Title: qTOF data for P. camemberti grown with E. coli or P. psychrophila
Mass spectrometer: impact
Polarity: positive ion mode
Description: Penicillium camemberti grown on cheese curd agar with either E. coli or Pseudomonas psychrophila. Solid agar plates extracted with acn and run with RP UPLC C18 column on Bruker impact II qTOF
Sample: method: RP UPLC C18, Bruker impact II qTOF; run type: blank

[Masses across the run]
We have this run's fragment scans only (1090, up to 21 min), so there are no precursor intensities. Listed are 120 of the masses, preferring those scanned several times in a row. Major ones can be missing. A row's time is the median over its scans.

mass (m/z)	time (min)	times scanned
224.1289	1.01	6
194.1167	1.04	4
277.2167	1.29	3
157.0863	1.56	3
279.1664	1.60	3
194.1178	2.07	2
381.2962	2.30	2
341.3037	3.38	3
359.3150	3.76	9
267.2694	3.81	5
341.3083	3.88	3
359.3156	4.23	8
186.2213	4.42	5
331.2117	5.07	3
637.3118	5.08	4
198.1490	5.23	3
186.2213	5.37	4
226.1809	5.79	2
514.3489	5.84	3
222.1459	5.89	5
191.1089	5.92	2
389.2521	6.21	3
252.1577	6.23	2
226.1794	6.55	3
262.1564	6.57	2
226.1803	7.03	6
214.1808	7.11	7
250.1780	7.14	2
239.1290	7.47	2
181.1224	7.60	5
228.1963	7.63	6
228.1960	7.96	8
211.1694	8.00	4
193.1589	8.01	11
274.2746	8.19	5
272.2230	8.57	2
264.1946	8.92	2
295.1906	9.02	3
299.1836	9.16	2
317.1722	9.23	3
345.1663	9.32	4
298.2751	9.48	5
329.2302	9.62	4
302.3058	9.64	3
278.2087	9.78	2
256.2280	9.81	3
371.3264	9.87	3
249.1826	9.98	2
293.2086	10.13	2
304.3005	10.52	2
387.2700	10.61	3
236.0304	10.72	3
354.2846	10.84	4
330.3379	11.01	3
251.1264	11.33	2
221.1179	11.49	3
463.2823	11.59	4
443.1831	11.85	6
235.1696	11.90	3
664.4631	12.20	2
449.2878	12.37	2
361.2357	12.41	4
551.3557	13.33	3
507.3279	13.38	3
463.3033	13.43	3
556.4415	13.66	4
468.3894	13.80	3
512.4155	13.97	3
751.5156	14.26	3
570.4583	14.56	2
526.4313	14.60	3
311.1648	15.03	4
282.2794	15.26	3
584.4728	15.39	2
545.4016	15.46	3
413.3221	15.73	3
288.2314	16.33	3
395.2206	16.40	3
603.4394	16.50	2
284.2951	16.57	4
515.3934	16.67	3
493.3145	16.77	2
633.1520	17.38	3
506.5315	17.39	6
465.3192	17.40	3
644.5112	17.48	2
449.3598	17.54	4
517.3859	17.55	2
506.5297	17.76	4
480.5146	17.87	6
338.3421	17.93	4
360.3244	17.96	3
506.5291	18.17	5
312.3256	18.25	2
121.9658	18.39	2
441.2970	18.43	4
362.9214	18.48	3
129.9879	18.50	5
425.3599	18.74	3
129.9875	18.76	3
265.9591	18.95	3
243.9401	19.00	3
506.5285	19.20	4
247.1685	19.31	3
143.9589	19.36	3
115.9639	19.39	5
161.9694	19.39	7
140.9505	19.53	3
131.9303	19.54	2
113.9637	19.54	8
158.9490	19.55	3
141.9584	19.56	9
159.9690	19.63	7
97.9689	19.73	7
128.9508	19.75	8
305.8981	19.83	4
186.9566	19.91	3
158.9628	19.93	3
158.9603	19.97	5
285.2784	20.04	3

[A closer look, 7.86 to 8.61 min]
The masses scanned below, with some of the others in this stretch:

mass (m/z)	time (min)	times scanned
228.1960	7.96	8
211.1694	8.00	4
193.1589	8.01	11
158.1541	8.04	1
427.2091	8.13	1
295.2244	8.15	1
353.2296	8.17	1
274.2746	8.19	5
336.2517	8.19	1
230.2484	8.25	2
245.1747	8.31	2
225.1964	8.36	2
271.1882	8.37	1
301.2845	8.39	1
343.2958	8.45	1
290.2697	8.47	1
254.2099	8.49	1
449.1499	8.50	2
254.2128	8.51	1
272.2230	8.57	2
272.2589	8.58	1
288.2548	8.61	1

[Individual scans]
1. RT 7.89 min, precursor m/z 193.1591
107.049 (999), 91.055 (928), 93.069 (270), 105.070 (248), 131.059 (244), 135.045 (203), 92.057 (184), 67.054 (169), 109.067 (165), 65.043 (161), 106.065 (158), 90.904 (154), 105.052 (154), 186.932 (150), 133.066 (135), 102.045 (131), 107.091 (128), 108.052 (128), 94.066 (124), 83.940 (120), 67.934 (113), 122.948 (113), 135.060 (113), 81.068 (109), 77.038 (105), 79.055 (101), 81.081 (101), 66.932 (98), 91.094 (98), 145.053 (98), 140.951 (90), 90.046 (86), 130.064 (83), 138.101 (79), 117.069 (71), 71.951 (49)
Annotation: Tentative composition C13H21O+. Some main peaks are unassigned, so the spectrum may be mixed.

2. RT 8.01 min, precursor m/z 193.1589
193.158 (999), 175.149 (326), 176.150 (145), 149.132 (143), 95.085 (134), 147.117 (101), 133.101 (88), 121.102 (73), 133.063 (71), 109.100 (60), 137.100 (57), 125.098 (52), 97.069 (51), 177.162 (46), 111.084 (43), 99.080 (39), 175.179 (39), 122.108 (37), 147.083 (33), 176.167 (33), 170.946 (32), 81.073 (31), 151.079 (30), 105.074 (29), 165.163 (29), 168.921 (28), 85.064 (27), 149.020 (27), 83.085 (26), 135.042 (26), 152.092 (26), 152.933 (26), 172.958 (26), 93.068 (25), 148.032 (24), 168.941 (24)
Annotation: Tentative composition C13H21O+. Possibly formed in the source. (p = 0.71).
Annotated peaks: m/z 83.085 C6H11+; m/z 85.064 C5H9O+; m/z 95.085 C7H11+ (C6H10O lost); m/z 99.080 C6H11O+ (C7H10 lost); m/z 109.100 C8H13+ (C5H8O lost); m/z 121.102 C9H13+ (C4H8O lost); m/z 133.101 C10H13+ (C3H8O lost); m/z 147.117 C11H15+ (C2H6O lost); m/z 149.132 C11H17+ (C2H4O lost); m/z 175.149 C13H19+ (H2O lost); m/z 193.158 C13H21O+ (precursor)

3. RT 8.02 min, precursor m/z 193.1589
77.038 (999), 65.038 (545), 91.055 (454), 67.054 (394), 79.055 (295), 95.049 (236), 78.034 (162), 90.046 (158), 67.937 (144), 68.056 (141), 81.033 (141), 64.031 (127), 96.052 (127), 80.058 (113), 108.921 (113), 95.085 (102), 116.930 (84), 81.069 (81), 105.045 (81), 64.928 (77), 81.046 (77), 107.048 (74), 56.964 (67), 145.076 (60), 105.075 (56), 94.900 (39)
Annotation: Tentative composition C13H21O+. Possibly formed in the source. (p = 0.57).
Annotated peaks: m/z 64.031 C5H4+•; m/z 65.038 C5H5+; m/z 67.054 C5H7+; m/z 79.055 C6H7+; m/z 81.033 C5H5O+; m/z 81.069 C6H9+; m/z 90.046 C7H6+•; m/z 91.055 C7H7+; m/z 95.049 C6H7O+ (C7H14 lost); m/z 95.085 C7H11+ (C6H10O lost); m/z 107.048 C7H7O+ (C6H14 lost)

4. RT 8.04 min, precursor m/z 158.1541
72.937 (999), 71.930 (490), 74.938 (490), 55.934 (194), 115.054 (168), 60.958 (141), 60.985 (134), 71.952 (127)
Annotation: Tentative composition C9H20NO+. Some main peaks are unassigned, so the spectrum may be mixed.

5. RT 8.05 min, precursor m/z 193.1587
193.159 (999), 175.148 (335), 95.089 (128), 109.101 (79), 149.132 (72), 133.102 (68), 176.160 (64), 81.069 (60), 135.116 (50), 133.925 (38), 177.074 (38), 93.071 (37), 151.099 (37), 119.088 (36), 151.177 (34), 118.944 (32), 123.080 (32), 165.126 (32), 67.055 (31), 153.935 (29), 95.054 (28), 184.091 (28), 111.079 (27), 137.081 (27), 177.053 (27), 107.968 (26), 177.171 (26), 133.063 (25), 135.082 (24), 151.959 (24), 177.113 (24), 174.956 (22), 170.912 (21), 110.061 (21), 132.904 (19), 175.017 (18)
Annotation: Tentative composition C13H21O+. (p = 0.90).
Chance of each structure for C13H20O [M+H]+: Edulan II, CC1CC=C2C(C)(C)CC=CC2(C)O1 (0.10); 6,7,8a-trimethyl-2,3,4,4a,5,8-hexahydronaphthalen-1-one, CC1=C(C)CC2(C)C(=O)CCCC2C1 (0.07); 4,4,7-trimethyl-2,3,4a,5,8,8a-hexahydronaphthalen-1-one, CC1=CCC2C(C1)C(=O)CCC2(C)C (0.05); not listed (0.78)
Annotated peaks: m/z 67.055 C5H7+; m/z 81.069 C6H9+; m/z 109.101 C8H13+ (C5H8O lost); m/z 123.080 C8H11O+ (C5H10 lost); m/z 133.102 C10H13+ (C3H8O lost); m/z 149.132 C11H17+ (C2H4O lost); m/z 175.148 C13H19+ (H2O lost); m/z 193.159 C13H21O+ (precursor)

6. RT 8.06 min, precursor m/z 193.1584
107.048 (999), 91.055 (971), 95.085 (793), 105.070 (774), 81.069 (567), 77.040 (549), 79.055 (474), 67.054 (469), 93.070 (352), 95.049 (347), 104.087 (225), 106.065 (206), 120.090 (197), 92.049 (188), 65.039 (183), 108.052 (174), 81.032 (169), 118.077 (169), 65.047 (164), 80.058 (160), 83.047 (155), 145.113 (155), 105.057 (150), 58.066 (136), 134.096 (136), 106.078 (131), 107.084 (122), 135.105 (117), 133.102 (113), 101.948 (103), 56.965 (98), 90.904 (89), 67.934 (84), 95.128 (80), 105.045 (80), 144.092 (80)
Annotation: The ion is C13H21O+. (p = 0.95).
Annotated peaks: m/z 65.039 C5H5+; m/z 67.054 C5H7+; m/z 77.040 C6H5+; m/z 79.055 C6H7+; m/z 81.069 C6H9+; m/z 91.055 C7H7+; m/z 93.070 C7H9+; m/z 95.049 C6H7O+ (C7H14 lost); m/z 95.085 C7H11+ (C6H10O lost); m/z 105.070 C8H9+ (C5H12O lost); m/z 106.078 C8H10+•; m/z 118.077 C9H10+•

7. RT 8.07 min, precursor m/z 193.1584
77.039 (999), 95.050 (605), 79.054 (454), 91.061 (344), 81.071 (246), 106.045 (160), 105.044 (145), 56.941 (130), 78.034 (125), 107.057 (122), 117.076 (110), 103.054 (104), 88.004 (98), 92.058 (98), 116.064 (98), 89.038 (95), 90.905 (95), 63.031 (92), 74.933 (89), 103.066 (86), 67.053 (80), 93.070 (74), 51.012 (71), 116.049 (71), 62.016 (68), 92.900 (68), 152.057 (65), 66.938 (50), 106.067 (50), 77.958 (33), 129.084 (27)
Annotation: Tentative composition C13H21O+. (p = 0.85).
Annotated peaks: m/z 67.053 C5H7+; m/z 77.039 C6H5+; m/z 79.054 C6H7+; m/z 81.071 C6H9+; m/z 89.038 C7H5+; m/z 93.070 C7H9+; m/z 95.050 C6H7O+ (C7H14 lost); m/z 103.054 C8H7+

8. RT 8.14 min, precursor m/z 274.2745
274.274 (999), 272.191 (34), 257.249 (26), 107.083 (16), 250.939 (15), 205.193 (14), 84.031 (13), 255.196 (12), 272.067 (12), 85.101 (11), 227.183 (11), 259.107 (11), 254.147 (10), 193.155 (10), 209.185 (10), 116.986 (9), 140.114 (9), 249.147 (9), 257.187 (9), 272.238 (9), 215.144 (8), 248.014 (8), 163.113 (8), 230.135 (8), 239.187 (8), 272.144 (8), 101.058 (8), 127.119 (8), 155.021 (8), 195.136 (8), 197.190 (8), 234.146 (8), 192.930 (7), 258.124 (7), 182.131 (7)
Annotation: Tentative composition C16H36NO2+.

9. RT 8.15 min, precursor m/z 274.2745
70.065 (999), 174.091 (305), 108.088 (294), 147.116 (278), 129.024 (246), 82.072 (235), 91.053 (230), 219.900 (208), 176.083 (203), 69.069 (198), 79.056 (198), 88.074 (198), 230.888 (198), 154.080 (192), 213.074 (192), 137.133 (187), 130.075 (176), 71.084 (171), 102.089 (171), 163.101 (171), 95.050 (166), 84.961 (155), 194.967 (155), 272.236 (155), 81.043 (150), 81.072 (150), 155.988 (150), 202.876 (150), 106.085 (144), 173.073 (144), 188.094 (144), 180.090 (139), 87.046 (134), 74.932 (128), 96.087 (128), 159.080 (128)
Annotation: Tentative composition C16H36NO2+. Some main peaks are unassigned, so the spectrum may be mixed.

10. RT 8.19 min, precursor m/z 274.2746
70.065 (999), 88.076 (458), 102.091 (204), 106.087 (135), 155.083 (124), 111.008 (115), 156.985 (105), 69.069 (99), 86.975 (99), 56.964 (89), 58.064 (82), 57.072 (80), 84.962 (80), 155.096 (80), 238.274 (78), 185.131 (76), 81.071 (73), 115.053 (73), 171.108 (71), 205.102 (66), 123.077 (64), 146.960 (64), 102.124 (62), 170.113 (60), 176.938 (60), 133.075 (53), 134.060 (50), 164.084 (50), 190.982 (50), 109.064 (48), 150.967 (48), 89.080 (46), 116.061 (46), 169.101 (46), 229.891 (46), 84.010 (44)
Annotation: C16H36NO2+; most likely C16H35NO2 as [M+H]+. No structure assigned. (p = 0.89).
Chance of each structure: Lauryldiethanolamine, CCCCCCCCCCCCN(CCO)CCO as [M+H]+ (0.32); Palmitic acid, CCCCCCCCCCCCCCCC(=O)O as [M+NH4]+ (0.14); Ethyl myristate, CCCCCCCCCCCCCC(=O)OCC as [M+NH4]+ (0.03); not listed (0.51)
Annotated peaks: m/z 69.069 C5H9+; m/z 70.065 C4H8N+; m/z 81.071 C6H9+; m/z 88.076 C4H10NO+; m/z 102.091 C5H12NO+; m/z 106.087 C4H12NO2+

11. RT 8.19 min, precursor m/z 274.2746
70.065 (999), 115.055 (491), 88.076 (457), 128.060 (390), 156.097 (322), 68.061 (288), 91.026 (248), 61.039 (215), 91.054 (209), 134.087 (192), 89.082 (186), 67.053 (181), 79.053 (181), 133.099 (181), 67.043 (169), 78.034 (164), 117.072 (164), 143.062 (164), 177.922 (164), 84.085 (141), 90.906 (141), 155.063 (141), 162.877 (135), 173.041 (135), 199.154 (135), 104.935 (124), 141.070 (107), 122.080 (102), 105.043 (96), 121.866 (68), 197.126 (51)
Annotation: Tentative composition C16H36NO2+.

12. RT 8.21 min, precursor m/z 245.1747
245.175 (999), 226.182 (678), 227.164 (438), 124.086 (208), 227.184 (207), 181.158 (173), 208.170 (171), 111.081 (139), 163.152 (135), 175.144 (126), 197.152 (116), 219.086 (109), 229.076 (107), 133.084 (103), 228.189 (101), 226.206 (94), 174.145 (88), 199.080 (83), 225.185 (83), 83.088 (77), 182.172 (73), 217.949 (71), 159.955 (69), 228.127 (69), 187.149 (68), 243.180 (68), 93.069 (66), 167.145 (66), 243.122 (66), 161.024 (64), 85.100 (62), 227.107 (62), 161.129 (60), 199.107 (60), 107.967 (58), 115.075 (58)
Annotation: The ion is C13H25O4+. A better scan would help confirm this.

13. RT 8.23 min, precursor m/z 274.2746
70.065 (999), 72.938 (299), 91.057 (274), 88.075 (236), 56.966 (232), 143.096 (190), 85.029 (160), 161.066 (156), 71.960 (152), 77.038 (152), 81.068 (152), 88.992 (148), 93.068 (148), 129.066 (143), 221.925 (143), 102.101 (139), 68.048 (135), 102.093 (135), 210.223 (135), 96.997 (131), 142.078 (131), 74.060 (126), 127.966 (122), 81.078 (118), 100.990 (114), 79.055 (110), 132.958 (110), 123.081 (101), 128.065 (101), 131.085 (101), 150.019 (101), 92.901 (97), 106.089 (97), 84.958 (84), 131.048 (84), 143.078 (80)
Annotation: Tentative composition C16H36NO2+.

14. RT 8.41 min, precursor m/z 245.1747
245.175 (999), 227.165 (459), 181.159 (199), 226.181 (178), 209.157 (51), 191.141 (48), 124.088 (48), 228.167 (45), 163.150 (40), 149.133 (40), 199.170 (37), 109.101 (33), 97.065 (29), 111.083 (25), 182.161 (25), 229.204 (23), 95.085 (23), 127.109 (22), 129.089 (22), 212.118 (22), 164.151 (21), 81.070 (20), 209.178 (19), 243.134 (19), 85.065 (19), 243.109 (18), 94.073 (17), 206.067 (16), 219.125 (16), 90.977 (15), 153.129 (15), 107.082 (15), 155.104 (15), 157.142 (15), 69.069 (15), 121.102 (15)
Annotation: The ion is C13H25O4+. (p = 0.99).
Chance of each structure for C13H24O4 [M+H]+: Brassylic acid, O=C(O)CCCCCCCCCCCC(=O)O (0.24); not listed (0.76)
Annotated peaks: m/z 81.070 C6H9+; m/z 85.065 C5H9O+; m/z 95.085 C7H11+; m/z 97.065 C6H9O+; m/z 109.101 C8H13+; m/z 149.133 C11H17+; m/z 181.159 C12H21O+ (CH2O2 + H2O lost); m/z 199.170 C12H23O2+ (CH2O2 lost); m/z 227.165 C13H23O3+ (H2O lost); m/z 245.175 C13H25O4+ (precursor)

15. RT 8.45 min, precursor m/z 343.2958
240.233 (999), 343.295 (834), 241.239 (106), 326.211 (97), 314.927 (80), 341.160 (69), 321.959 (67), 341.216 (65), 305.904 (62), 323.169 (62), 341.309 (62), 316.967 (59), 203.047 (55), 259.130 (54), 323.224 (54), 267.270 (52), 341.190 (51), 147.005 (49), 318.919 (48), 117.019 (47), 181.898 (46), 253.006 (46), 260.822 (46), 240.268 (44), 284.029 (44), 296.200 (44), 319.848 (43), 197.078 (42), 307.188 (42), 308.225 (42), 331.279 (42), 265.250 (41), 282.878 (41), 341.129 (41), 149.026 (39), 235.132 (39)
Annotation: Tentative composition C19H39N2O3+. (p = 0.90).
Annotated peaks: m/z 240.233 C15H30NO+; m/z 240.268 C16H34N+; m/z 343.295 C19H39N2O3+ (precursor)

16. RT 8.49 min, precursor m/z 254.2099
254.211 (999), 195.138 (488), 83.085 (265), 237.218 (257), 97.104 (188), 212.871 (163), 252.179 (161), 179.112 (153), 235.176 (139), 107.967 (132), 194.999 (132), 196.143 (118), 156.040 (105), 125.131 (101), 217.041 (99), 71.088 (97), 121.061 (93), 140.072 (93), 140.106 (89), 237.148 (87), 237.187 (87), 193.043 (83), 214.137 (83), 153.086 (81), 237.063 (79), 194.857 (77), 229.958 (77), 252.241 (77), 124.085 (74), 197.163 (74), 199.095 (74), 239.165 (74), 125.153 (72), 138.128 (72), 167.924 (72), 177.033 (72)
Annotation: Tentative composition C15H28NO2+. Another ion of the same compound would help confirm this.

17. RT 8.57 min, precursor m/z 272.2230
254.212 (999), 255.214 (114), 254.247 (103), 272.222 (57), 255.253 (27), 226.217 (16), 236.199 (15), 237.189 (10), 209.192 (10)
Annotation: The ion is C15H30NO3+. (p = 0.98).
Chance of each structure for C15H29NO3 [M+H]+: CCCCCC(O)C=CCNCCCCCC(=O)O (0.15); not listed (0.85)
Annotated peaks: m/z 254.212 C15H28NO2+ (H2O lost); m/z 272.222 C15H30NO3+ (precursor)

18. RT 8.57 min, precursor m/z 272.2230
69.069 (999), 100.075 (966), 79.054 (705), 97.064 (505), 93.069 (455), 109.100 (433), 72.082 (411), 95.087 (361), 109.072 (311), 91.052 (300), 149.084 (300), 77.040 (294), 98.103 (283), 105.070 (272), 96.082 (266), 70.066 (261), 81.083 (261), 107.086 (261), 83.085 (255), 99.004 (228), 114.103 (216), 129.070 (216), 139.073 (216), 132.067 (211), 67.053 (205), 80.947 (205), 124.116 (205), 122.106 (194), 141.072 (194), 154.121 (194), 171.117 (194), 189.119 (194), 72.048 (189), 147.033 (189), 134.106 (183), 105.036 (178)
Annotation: Tentative composition C15H30NO3+.

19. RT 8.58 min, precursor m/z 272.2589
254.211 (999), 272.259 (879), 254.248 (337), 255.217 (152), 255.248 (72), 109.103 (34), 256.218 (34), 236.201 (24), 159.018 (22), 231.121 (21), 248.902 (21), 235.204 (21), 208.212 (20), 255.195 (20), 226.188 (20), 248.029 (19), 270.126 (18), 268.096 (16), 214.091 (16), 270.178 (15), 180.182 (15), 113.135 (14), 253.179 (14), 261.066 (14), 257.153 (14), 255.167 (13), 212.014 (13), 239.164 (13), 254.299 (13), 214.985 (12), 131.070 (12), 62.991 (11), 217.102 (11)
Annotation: Tentative composition C16H34NO2+.

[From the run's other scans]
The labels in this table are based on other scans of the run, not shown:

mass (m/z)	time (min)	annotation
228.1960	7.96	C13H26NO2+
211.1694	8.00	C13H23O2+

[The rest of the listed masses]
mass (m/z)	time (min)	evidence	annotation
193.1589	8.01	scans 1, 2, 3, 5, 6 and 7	tentatively C13H21O+ (the spectrum may be mixed)
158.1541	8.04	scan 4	tentatively C9H20NO+ (the spectrum may be mixed)
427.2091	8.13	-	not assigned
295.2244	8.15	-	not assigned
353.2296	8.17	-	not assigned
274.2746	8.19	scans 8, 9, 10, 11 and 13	probably C16H35NO2 [M+H]+
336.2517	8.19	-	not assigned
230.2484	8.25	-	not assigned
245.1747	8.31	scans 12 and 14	probably C13H25O4+
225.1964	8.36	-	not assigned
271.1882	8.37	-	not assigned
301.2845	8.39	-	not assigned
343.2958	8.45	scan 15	tentatively C19H39N2O3+
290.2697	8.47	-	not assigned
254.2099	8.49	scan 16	tentatively C15H28NO2+
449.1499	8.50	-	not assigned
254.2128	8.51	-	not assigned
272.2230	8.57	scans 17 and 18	C15H30NO3+
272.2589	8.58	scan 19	tentatively C16H34NO2+
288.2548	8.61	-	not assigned